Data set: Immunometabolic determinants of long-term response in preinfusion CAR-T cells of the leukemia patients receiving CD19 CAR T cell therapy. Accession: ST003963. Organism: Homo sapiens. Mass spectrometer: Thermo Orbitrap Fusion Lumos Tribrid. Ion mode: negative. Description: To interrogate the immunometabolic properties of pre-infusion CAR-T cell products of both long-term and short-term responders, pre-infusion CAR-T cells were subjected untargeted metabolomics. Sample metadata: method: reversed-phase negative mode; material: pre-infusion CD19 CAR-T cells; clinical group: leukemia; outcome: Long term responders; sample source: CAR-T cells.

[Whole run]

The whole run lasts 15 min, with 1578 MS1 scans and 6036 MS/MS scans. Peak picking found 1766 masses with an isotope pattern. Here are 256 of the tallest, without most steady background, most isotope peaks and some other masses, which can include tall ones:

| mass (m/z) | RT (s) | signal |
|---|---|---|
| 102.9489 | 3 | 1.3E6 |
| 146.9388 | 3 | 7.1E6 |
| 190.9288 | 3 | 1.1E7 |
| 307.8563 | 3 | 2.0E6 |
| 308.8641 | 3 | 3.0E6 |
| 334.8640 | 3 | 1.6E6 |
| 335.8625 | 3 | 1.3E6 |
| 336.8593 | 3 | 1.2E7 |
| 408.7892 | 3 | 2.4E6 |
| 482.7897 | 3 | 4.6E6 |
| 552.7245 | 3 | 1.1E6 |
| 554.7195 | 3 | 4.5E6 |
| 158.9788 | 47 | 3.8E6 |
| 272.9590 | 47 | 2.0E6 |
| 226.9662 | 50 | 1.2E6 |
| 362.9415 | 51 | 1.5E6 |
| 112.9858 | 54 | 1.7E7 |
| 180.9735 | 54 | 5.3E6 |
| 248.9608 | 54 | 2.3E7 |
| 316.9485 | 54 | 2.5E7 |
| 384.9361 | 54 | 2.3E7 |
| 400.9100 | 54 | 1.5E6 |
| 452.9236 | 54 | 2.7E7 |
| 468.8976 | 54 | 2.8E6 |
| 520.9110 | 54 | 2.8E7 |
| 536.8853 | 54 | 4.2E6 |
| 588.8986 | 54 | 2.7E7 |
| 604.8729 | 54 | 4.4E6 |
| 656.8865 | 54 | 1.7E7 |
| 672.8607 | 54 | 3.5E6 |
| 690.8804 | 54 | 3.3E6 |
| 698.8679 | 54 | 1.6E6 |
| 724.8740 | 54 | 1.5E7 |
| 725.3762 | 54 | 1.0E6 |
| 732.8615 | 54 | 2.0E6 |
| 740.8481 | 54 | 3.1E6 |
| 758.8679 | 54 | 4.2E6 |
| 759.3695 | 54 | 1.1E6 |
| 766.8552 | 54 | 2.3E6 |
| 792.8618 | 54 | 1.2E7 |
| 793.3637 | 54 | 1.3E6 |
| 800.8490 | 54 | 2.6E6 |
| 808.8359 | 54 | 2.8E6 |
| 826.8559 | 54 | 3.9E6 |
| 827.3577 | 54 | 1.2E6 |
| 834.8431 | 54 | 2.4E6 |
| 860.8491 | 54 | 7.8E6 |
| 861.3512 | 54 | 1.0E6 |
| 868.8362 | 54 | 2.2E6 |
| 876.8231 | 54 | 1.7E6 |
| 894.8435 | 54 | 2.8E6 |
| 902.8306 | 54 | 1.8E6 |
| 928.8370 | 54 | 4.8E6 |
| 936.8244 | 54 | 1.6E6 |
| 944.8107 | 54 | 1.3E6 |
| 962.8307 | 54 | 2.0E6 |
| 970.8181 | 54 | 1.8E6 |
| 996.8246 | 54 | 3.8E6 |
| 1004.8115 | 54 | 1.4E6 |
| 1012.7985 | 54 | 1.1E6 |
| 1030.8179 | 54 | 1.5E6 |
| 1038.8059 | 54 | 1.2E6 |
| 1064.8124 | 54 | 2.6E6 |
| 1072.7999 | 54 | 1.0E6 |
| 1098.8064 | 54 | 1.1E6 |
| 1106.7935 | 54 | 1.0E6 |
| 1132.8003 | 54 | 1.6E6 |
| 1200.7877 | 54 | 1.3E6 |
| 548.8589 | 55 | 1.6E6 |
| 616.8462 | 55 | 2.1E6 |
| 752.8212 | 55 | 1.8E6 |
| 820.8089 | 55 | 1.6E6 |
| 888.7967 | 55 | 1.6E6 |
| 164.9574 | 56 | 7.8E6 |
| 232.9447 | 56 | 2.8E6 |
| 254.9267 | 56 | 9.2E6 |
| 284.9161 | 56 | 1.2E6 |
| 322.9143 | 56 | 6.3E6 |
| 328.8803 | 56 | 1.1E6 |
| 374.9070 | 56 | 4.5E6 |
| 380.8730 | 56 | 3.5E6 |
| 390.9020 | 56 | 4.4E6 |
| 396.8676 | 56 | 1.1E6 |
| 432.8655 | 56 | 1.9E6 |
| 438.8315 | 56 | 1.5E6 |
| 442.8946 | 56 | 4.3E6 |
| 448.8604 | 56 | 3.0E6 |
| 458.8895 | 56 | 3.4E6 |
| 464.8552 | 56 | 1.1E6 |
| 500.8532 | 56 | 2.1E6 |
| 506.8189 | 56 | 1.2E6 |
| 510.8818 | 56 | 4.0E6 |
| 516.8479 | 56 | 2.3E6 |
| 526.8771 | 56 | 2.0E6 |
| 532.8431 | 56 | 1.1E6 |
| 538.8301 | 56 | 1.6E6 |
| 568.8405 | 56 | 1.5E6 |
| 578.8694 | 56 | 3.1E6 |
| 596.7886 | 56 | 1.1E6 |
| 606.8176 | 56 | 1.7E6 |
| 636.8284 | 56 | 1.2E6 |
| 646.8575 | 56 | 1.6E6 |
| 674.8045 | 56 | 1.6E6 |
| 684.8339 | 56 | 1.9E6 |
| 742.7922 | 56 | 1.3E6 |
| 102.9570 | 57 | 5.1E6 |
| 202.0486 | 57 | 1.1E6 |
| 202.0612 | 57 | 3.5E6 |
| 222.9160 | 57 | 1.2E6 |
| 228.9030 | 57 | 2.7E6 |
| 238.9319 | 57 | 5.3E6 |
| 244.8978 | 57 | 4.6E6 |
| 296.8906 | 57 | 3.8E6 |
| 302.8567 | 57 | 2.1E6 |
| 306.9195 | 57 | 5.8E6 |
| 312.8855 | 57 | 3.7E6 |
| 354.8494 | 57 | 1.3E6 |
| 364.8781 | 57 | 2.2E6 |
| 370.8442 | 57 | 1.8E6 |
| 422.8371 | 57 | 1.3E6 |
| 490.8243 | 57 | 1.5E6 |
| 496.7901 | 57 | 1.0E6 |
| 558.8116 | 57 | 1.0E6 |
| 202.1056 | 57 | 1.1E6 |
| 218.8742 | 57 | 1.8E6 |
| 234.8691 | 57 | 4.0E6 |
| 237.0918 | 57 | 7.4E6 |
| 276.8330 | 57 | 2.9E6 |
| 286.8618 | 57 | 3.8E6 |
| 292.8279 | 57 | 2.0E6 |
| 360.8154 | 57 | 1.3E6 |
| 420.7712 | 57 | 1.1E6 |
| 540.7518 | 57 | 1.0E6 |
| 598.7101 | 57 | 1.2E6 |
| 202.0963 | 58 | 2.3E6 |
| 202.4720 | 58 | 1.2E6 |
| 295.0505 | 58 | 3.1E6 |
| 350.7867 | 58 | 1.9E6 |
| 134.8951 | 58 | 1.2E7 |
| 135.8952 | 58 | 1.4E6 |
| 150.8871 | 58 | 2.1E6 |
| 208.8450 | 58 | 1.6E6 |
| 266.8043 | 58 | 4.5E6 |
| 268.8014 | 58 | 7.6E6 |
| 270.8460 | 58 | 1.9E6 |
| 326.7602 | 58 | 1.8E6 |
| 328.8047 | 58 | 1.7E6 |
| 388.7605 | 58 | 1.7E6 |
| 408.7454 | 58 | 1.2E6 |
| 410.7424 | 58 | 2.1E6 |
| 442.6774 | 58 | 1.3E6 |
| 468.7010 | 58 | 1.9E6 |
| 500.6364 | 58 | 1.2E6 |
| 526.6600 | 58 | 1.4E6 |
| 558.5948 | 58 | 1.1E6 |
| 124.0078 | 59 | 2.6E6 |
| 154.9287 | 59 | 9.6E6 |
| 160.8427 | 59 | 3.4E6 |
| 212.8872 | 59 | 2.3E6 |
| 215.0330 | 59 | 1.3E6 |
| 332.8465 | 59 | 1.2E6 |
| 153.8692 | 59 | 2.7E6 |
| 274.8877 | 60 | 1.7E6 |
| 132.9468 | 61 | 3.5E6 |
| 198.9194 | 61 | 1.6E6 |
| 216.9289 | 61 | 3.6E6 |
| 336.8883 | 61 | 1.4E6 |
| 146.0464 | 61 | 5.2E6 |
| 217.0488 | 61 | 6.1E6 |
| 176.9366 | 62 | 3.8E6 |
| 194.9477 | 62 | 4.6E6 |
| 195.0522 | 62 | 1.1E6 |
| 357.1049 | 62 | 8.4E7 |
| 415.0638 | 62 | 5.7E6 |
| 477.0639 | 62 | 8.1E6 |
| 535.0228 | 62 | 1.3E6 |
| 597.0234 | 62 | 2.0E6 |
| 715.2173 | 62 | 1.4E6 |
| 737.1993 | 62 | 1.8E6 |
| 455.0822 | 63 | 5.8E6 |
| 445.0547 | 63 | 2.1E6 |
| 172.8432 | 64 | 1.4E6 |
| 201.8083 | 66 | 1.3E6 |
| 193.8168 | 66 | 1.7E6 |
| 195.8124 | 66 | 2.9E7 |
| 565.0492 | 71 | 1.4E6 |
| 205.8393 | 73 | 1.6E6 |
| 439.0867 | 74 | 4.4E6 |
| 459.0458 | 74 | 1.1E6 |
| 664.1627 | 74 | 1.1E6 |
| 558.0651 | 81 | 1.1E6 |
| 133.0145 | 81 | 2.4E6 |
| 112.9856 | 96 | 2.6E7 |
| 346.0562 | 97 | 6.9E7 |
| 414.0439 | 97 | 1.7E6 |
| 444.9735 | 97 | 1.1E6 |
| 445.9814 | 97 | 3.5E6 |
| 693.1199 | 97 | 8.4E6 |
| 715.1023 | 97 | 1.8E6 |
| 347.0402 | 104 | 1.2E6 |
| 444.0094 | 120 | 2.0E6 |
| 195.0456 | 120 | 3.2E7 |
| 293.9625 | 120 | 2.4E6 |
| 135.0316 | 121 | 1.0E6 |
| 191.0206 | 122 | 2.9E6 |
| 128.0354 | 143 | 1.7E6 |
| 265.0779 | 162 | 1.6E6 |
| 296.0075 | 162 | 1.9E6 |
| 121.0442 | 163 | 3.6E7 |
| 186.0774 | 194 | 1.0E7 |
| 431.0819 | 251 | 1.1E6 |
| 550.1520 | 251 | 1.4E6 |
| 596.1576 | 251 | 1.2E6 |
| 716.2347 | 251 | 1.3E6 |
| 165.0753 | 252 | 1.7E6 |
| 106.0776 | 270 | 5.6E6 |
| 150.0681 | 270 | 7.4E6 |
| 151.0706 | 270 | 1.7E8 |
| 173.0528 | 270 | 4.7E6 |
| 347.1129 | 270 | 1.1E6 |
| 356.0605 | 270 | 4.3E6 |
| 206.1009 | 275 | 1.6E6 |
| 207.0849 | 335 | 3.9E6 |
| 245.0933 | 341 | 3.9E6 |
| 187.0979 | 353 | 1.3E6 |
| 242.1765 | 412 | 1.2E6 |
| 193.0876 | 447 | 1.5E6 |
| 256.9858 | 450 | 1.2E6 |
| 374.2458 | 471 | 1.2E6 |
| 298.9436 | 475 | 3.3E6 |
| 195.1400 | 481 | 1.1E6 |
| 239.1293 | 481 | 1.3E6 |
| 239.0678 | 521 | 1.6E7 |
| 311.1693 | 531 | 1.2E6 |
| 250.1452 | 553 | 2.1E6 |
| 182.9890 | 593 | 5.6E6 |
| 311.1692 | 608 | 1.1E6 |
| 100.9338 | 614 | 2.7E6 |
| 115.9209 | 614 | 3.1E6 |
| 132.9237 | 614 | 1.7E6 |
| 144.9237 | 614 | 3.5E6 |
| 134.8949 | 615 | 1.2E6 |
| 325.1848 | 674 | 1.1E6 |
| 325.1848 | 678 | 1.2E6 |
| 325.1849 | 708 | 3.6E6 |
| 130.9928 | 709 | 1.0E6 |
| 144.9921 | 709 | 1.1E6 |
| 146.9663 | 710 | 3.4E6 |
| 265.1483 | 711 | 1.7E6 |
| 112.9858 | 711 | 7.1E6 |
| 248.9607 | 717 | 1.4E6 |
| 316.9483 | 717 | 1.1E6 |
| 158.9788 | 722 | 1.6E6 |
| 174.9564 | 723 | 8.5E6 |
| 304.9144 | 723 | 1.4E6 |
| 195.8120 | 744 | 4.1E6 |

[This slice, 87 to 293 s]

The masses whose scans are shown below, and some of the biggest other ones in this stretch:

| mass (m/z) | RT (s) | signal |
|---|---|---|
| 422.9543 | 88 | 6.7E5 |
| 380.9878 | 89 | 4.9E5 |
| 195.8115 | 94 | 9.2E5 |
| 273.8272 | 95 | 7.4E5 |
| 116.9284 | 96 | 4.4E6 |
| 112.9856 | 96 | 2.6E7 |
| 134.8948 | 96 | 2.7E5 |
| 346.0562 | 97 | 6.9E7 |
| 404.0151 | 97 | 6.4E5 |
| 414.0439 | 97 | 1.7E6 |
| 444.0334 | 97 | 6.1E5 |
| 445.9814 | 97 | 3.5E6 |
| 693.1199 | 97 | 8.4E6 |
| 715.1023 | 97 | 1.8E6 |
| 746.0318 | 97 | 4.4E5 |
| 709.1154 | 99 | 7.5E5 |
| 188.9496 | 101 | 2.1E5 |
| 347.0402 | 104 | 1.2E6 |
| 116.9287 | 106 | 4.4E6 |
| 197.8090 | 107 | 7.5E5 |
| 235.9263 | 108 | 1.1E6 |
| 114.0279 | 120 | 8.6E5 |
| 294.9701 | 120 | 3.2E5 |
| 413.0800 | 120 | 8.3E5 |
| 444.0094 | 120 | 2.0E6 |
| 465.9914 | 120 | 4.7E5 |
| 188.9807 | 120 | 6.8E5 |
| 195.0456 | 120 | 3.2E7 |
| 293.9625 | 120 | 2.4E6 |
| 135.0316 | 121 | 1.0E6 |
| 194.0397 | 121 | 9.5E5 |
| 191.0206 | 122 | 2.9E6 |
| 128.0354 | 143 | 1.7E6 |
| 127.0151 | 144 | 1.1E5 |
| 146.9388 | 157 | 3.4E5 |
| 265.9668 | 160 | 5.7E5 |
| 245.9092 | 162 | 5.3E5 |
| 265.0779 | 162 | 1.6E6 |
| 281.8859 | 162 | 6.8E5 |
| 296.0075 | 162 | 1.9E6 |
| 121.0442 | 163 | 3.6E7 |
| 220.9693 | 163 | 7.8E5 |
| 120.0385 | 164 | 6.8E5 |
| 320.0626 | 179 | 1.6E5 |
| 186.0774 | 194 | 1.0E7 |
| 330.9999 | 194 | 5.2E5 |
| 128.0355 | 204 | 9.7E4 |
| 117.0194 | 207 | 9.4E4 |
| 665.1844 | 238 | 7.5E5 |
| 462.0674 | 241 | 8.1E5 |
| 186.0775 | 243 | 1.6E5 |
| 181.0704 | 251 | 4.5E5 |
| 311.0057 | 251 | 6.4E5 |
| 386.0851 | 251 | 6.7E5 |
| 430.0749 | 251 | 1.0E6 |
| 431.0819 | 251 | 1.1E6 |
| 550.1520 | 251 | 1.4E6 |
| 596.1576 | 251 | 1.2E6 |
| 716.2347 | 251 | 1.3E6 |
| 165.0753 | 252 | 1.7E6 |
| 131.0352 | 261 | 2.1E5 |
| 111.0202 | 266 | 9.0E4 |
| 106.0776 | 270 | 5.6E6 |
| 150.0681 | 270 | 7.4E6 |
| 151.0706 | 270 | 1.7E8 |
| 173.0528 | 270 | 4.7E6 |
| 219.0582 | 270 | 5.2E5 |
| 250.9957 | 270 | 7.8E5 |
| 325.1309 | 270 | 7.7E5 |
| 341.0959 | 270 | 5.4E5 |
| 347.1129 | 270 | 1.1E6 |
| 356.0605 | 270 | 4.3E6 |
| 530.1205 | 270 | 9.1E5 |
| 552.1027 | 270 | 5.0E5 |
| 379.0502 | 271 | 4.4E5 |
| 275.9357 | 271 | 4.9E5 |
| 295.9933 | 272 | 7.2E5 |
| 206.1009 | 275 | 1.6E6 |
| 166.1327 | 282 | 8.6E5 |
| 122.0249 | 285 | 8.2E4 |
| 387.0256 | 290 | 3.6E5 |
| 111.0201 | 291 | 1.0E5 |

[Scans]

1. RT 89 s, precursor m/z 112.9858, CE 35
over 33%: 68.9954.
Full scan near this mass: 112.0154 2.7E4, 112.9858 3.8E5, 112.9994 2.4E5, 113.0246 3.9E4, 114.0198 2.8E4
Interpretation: Tentatively Trifluoroacetic acid, O=C(O)C(F)(F)F or a related isomer (C2HF3O2, [M-H]-).
Possible structures for C2HF3O2 [M-H]- (probability): 49% Trifluoroacetic acid, O=C(O)C(F)(F)F; 51% other
Assigned peaks: 68.9954 CF3- loss of CO2

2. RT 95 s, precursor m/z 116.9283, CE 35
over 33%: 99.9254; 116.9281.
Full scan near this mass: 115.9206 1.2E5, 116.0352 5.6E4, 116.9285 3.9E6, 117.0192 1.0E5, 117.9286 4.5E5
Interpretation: Reads as inorganic or metal-containing ion. This scan alone may not settle the call.

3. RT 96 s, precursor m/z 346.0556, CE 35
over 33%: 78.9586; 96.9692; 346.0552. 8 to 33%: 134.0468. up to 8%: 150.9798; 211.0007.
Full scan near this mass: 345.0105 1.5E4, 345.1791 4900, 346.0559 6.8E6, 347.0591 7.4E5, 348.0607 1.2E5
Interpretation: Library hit: adenosine 5'-monophosphate; C10H14N5O7P; [M-H]-; Nc1ncnc2c1ncn2C1OC(COP(=O)(O)O)C(O)C1O. Alternative with the same formula: 3'-AMP (Nc1ncnc2c1ncn2C1OC(CO)C(OP(=O)(O)O)C1O). Belongs to Nucleosides, nucleotides, and analogues / Purine nucleotides.
Assigned peaks: 346.0552 C10H13N5O7P- (precursor); 211.0007 C5H8O7P-; 150.9798 C3H4O5P-; 134.0468 C5H4N5-; 96.9692 H2O4P-; 78.9586 O3P-

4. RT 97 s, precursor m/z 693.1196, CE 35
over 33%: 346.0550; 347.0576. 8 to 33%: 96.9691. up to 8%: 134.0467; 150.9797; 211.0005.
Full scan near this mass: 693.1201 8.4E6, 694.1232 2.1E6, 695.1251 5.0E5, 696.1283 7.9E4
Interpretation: Comes out with scan 3, and together they fit one molecule, C10H14N5O7P, as [M-H]- there and [2M-H]- here. The ion is then C20H27N10O14P2-.
Assigned peaks: 211.0005 C5H8O7P-; 150.9797 C3H4O5P-; 134.0467 C5H4N5-; 96.9691 H2O4P-

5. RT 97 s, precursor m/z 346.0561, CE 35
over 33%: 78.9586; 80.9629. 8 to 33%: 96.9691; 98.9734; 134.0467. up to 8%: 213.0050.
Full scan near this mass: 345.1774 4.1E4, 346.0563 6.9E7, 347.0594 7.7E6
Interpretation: [M-H]- of C10H14N5O7P: adenosine 5'-monophosphate, Nc1ncnc2c1ncn2C1OC(COP(=O)(O)O)C(O)C1O, or an isomer much like it.
Possible structures for C10H14N5O7P [M-H]- (probability): 44% adenosine 5'-monophosphate, Nc1ncnc2c1ncn2C1OC(COP(=O)(O)O)C(O)C1O; 56% other
Assigned peaks: 134.0467 C5H4N5-; 96.9691 H2O4P-; 78.9586 O3P-

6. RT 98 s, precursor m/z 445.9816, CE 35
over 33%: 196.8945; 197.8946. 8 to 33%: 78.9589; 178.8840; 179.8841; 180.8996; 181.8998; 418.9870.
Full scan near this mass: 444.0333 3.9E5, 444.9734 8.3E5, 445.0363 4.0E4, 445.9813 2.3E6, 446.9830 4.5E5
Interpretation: Reads as inorganic or metal-containing ion.

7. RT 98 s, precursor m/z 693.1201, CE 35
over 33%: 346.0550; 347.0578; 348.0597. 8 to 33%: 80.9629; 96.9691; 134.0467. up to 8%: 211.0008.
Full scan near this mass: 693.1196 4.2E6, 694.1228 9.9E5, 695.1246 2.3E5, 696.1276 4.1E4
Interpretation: Elutes with scan 3, and together they fit one molecule, C10H14N5O7P, as [M-H]- there and [2M-H]- here. That would make the ion C20H27N10O14P2-.
Assigned peaks: 211.0008 C5H8O7P-; 134.0467 C5H4N5-; 96.9691 H2O4P-

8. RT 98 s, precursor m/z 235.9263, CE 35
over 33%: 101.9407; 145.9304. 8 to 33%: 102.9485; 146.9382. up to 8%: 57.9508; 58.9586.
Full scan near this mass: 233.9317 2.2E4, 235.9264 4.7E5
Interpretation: Reads as inorganic or metal-containing ion.

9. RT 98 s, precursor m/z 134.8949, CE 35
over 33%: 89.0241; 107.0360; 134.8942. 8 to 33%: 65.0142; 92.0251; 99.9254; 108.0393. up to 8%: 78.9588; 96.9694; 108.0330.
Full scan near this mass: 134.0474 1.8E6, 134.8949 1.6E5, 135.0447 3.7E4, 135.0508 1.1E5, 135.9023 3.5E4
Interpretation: Formula: undetermined. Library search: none. The spectrum may be mixed.

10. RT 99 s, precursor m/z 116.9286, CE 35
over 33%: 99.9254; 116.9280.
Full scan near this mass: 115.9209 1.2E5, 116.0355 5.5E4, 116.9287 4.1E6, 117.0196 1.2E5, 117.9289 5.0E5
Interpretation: Reads as inorganic or metal-containing ion. This scan alone may not settle the call.

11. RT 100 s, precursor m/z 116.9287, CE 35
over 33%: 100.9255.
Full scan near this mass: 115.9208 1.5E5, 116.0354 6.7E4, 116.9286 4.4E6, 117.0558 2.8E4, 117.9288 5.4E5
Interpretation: Reads as inorganic or metal-containing ion.

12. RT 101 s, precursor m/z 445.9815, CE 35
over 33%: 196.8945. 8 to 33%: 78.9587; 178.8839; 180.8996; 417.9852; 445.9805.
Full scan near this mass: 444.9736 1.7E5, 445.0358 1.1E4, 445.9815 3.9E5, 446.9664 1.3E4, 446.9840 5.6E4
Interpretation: Reads as inorganic or metal-containing ion.

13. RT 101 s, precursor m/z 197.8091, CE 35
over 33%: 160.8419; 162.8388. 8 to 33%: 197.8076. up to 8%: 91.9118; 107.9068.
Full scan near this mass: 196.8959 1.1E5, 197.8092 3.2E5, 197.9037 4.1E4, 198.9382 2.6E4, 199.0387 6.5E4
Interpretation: Reads as inorganic or metal-containing ion.

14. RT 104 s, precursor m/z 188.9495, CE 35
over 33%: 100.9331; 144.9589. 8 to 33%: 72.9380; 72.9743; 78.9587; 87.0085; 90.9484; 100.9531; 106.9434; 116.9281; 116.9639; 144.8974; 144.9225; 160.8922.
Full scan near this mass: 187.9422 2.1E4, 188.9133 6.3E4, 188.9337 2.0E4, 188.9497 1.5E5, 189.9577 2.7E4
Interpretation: Reads as inorganic or metal-containing ion.

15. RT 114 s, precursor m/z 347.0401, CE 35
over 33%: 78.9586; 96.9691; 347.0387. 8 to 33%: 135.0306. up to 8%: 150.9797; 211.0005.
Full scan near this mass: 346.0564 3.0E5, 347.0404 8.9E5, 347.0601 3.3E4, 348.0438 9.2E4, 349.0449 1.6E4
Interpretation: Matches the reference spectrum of Inosine-5'-monophosphate. Formula C10H13N4O8P, ion [M-H]-, structure C1(n2cnc3c(=O)[nH]cnc32)OC(COP(=O)(O)O)C(O)C1O.
Assigned peaks: 347.0387 C10H12N4O8P- (precursor); 211.0005 C5H8O7P- (piece *C1OC(COP(=O)(O)O)C(O)C1O); 150.9797 C3H4O5P-; 135.0306 C5H3N4O- (piece *n1cnc2c(=O)[nH]cnc21); 96.9691 H2O4P- dihydrogen phosphate; 78.9586 O3P- metaphosphate

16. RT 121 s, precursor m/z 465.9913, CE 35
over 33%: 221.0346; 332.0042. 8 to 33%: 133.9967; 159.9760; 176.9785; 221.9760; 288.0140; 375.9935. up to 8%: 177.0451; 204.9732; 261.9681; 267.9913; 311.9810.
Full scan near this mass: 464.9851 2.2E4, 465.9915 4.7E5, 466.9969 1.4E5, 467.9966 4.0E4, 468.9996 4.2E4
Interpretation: Formula: undetermined. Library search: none.

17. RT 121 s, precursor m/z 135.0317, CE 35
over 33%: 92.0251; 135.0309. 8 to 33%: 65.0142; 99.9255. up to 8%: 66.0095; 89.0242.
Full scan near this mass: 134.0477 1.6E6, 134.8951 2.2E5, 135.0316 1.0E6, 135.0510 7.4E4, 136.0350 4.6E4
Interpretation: Composition C5H3N4O-; not identified further. Likely class: Imidazopyrimidines.
Assigned peaks: 135.0309 C5H3N4O- (precursor); 92.0251 C4H2N3- loss of HNCO; 65.0142 C3HN2- loss of C2H2N2O

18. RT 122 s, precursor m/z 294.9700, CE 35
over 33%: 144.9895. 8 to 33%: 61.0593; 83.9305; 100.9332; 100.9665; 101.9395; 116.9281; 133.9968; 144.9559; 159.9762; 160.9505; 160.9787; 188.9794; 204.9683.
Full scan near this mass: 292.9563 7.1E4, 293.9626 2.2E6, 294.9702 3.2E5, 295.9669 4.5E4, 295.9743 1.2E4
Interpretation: Reads as inorganic or metal-containing ion.

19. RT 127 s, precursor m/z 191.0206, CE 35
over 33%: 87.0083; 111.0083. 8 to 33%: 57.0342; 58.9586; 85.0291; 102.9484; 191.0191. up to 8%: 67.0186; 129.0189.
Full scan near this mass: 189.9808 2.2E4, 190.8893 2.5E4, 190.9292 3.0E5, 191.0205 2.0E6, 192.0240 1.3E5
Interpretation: [M-H]- of Citric acid (C6H8O7); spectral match. O=C(O)CC(O)(CC(=O)O)C(=O)O. Belongs to Organic acids and derivatives > Carboxylic acids and derivatives.
Assigned peaks: 191.0191 C6H7O7- (precursor); 129.0189 C5H5O4- loss of CH2O3; 111.0083 C5H3O3- loss of CH4O4; 87.0083 C3H3O3-; 85.0291 C4H5O2-; 67.0186 C4H3O-; 57.0342 C3H5O-

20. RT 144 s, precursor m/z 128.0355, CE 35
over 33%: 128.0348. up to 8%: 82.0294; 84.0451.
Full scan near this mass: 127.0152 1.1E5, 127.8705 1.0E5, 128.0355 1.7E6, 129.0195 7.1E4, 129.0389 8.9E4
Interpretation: Composition C5H6NO3-; not identified further.
Assigned peaks: 128.0348 C5H6NO3- (precursor); 84.0451 C4H6NO- loss of CO2; 82.0294 C4H4NO- loss of CH2O2

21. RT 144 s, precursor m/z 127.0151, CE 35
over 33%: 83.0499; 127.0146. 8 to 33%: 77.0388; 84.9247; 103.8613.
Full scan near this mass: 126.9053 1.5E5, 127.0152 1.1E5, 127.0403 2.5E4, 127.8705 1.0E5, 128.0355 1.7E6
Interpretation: Ion formula probably C4H3N2O3-. The spectrum may be mixed.

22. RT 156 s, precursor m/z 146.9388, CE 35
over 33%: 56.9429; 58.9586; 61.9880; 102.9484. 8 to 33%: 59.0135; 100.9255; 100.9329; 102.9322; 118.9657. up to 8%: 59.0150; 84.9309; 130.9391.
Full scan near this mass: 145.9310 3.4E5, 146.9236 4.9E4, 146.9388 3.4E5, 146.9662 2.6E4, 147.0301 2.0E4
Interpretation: Reads as inorganic or metal-containing ion.

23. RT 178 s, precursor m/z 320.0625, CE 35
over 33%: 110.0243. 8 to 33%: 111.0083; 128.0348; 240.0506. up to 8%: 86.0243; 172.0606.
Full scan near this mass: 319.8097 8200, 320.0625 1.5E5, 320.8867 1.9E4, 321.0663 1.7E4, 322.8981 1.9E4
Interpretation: Tentatively O=C(O)CCC(NC(=O)C(O)(CC(=O)O)CC(=O)O)C(=O)O or a related isomer (C11H15NO10, [M-H]-). Likely class: Carboxylic acids and derivatives.
Assigned peaks: 240.0506 C10H10NO6- loss of CH4O4; 172.0606 C7H10NO4-; 128.0348 C5H6NO3-; 111.0083 C5H3O3-; 110.0243 C5H4NO2-; 86.0243 C3H4NO2-

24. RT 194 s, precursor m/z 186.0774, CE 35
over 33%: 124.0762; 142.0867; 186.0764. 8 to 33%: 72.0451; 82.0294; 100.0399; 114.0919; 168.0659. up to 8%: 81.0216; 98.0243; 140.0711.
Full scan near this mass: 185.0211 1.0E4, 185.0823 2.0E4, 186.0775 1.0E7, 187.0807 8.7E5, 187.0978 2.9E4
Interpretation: Composition C8H12NO4-; not identified further.
Assigned peaks: 186.0764 C8H12NO4- (precursor); 168.0659 C8H10NO3- loss of H2O; 142.0867 C7H12NO2- loss of CO2; 140.0711 C7H10NO2- loss of CH2O2; 124.0762 C7H10NO- loss of CH2O3; 114.0919 C6H12NO- loss of C2O3; 100.0399 C4H6NO2- loss of C4H6O2; 98.0243 C4H4NO2- loss of C4H8O2; 82.0294 C4H4NO-; 72.0451 C3H6NO-

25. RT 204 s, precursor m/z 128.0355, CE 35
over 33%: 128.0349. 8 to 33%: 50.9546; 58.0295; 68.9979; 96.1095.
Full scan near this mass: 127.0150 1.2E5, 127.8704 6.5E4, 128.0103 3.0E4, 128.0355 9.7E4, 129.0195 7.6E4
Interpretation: Composition C5H6NO3-; not identified further.
Assigned peaks: 128.0349 C5H6NO3- (precursor); 68.9979 C3HO2- loss of C2H5NO; 58.0295 C2H4NO- loss of C3H2O2

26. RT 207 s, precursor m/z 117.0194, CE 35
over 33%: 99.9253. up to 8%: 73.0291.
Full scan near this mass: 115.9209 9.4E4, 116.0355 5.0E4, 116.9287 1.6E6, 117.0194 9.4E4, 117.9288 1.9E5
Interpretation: C4H5O4-; most likely C4H6O4 as [M-H]-. No structure assigned. Much of the strong signal is not assigned to this ion. The spectrum may be mixed.

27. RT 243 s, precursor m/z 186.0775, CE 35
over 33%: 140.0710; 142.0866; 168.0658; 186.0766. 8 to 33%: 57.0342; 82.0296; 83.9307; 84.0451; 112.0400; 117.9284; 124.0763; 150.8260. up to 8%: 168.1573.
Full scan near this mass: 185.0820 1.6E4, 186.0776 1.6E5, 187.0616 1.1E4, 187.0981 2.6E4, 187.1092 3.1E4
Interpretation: Composition C8H12NO4-; not identified further.
Assigned peaks: 186.0766 C8H12NO4- (precursor); 168.0658 C8H10NO3- loss of H2O; 142.0866 C7H12NO2- loss of CO2; 140.0710 C7H10NO2- loss of CH2O2; 124.0763 C7H10NO- loss of CH2O3; 112.0400 C5H6NO2- loss of C3H6O2; 84.0451 C4H6NO-; 82.0296 C4H4NO-; 57.0342 C3H5O-

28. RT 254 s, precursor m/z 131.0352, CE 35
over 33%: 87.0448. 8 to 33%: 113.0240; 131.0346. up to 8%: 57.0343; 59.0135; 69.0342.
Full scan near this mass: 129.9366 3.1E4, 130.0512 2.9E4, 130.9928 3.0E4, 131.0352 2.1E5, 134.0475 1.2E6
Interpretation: Composition C5H7O4-; not identified further.
Assigned peaks: 131.0346 C5H7O4- (precursor); 113.0240 C5H5O3- loss of H2O; 87.0448 C4H7O2- loss of CO2; 69.0342 C4H5O- loss of CH2O3; 59.0135 C2H3O2- loss of C3H4O2; 57.0343 C3H5O- loss of C2H2O3

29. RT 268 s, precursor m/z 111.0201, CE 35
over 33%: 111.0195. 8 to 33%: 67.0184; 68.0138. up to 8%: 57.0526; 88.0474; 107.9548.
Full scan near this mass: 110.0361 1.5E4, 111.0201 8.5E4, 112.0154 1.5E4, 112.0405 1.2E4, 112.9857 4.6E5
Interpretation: Composition C4H3N2O2-; not identified further.

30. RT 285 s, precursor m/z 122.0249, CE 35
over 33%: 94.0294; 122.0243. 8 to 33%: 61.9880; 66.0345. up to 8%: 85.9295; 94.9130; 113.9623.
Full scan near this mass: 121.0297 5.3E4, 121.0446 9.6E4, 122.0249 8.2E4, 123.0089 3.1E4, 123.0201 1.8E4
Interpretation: Composition C6H4NO2-; not identified further.
Assigned peaks: 122.0243 C6H4NO2- (precursor); 94.0294 C5H4NO- loss of CO; 66.0345 C4H4N- loss of C2O2

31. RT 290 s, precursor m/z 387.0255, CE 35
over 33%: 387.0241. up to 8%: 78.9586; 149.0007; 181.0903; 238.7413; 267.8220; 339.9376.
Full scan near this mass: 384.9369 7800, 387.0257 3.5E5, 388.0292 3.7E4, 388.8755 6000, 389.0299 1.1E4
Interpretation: Reads as inorganic or metal-containing ion.

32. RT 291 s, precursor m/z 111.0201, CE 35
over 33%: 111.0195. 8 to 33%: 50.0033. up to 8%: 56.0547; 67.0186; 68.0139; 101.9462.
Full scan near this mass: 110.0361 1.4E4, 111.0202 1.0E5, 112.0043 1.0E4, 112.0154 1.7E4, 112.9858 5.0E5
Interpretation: Composition C4H3N2O2-; not identified further.

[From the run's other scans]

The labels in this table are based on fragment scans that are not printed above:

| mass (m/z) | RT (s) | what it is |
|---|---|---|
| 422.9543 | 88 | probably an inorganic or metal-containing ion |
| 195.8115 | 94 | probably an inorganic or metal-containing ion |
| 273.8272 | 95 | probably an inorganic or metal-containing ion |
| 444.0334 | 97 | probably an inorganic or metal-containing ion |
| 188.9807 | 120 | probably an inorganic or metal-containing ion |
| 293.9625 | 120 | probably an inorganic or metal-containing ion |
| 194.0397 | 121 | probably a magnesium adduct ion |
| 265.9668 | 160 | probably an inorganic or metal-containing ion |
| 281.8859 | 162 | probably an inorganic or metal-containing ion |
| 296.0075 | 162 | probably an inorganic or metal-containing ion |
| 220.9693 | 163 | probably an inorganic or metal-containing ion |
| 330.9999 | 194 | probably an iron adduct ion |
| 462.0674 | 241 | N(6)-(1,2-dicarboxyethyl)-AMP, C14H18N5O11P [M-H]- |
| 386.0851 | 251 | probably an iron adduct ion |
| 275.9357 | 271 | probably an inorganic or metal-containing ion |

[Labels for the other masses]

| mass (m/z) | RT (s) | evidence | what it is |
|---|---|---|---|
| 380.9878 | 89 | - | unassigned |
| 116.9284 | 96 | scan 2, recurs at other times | probably an inorganic or metal-containing ion (perhaps background, or a peak's tail) |
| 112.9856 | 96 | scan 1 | tentatively Trifluoroacetic acid or an isomer, C2HF3O2 [M-H]-, usually a lab contaminant |
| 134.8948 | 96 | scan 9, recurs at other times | unassigned (perhaps background, or a peak's tail) |
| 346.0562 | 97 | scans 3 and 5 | putatively adenosine 5'-monophosphate or an isomer, C10H14N5O7P [M-H]- |
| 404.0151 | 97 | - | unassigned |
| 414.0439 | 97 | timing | probably [M-H+HCOONa]- of the molecule that gives 346.0562 (putatively adenosine 5'-monophosphate or an isomer) |
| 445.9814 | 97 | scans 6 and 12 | probably an inorganic or metal-containing ion |
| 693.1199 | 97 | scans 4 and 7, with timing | probably [2M-H]- of the molecule that gives 346.0562 (putatively adenosine 5'-monophosphate or an isomer) |
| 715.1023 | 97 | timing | probably [2M+Na-2H]- of the molecule that gives 346.0562 (putatively adenosine 5'-monophosphate or an isomer) |
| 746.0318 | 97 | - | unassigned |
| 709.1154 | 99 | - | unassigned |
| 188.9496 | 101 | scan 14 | probably an inorganic or metal-containing ion |
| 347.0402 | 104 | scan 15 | putatively Inosine-5'-monophosphate, C10H13N4O8P [M-H]- |
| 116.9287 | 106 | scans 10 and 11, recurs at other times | probably an inorganic or metal-containing ion (perhaps background, or a peak's tail) |
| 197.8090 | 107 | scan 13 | probably an inorganic or metal-containing ion |
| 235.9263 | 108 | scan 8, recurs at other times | probably an inorganic or metal-containing ion (perhaps background, or a peak's tail) |
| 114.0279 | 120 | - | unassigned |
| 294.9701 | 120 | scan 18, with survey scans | probably an isotope peak of 293.9625 |
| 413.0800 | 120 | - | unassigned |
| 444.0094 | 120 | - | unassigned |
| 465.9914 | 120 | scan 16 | unassigned |
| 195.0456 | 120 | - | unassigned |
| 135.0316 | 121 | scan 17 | C5H3N4O- |
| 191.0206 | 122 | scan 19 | putatively Citric acid, C6H8O7 [M-H]- |
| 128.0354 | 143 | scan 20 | C5H6NO3- |
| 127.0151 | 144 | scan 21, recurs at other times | tentatively C4H3N2O3- (the spectrum may be mixed) (perhaps background, or a peak's tail) |
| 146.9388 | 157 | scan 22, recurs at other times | probably an inorganic or metal-containing ion (perhaps background, or a peak's tail) |
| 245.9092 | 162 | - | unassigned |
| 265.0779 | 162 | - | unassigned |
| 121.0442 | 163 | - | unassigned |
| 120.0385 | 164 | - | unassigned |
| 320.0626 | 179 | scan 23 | tentatively O=C(O)CCC(NC(=O)C(O)(CC(=O)O)CC(=O)O)C(=O)O or an isomer, C11H15NO10 [M-H]- |
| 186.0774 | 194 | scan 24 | C8H12NO4- |
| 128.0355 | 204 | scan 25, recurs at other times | C5H6NO3- (perhaps background, or a peak's tail) |
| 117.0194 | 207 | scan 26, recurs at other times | probably C4H6O4 [M-H]- (the spectrum may be mixed) (perhaps background, or a peak's tail) |
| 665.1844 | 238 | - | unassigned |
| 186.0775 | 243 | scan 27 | C8H12NO4- |
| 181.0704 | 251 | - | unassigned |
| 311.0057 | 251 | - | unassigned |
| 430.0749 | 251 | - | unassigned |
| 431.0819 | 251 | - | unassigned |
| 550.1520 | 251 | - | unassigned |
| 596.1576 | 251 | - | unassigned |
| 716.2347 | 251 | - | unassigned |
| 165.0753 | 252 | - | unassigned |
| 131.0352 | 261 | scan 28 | C5H7O4- |
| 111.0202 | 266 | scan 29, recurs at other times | probably C4H3N2O2- (perhaps background, or a peak's tail) |
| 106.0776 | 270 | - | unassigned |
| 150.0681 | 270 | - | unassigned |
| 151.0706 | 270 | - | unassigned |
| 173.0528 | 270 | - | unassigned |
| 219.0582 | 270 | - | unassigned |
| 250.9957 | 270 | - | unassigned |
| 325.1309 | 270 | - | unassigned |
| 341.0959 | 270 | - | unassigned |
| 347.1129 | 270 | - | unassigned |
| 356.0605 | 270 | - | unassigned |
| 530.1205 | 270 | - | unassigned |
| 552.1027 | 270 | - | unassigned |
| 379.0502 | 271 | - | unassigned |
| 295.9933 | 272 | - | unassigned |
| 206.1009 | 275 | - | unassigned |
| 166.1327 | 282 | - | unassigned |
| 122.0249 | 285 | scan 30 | C6H4NO2- |
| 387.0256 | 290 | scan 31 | probably an inorganic or metal-containing ion |
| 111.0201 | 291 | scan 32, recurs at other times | probably C4H3N2O2- (perhaps background, or a peak's tail) |

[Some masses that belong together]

- At 97 s, 4 masses probably come from one molecule, putatively adenosine 5'-monophosphate or an isomer (C10H14N5O7P): 346.0562 [M-H]-, 414.0439 [M-H+HCOONa]-, 693.1199 [2M-H]- and 715.1023 [2M+Na-2H]-.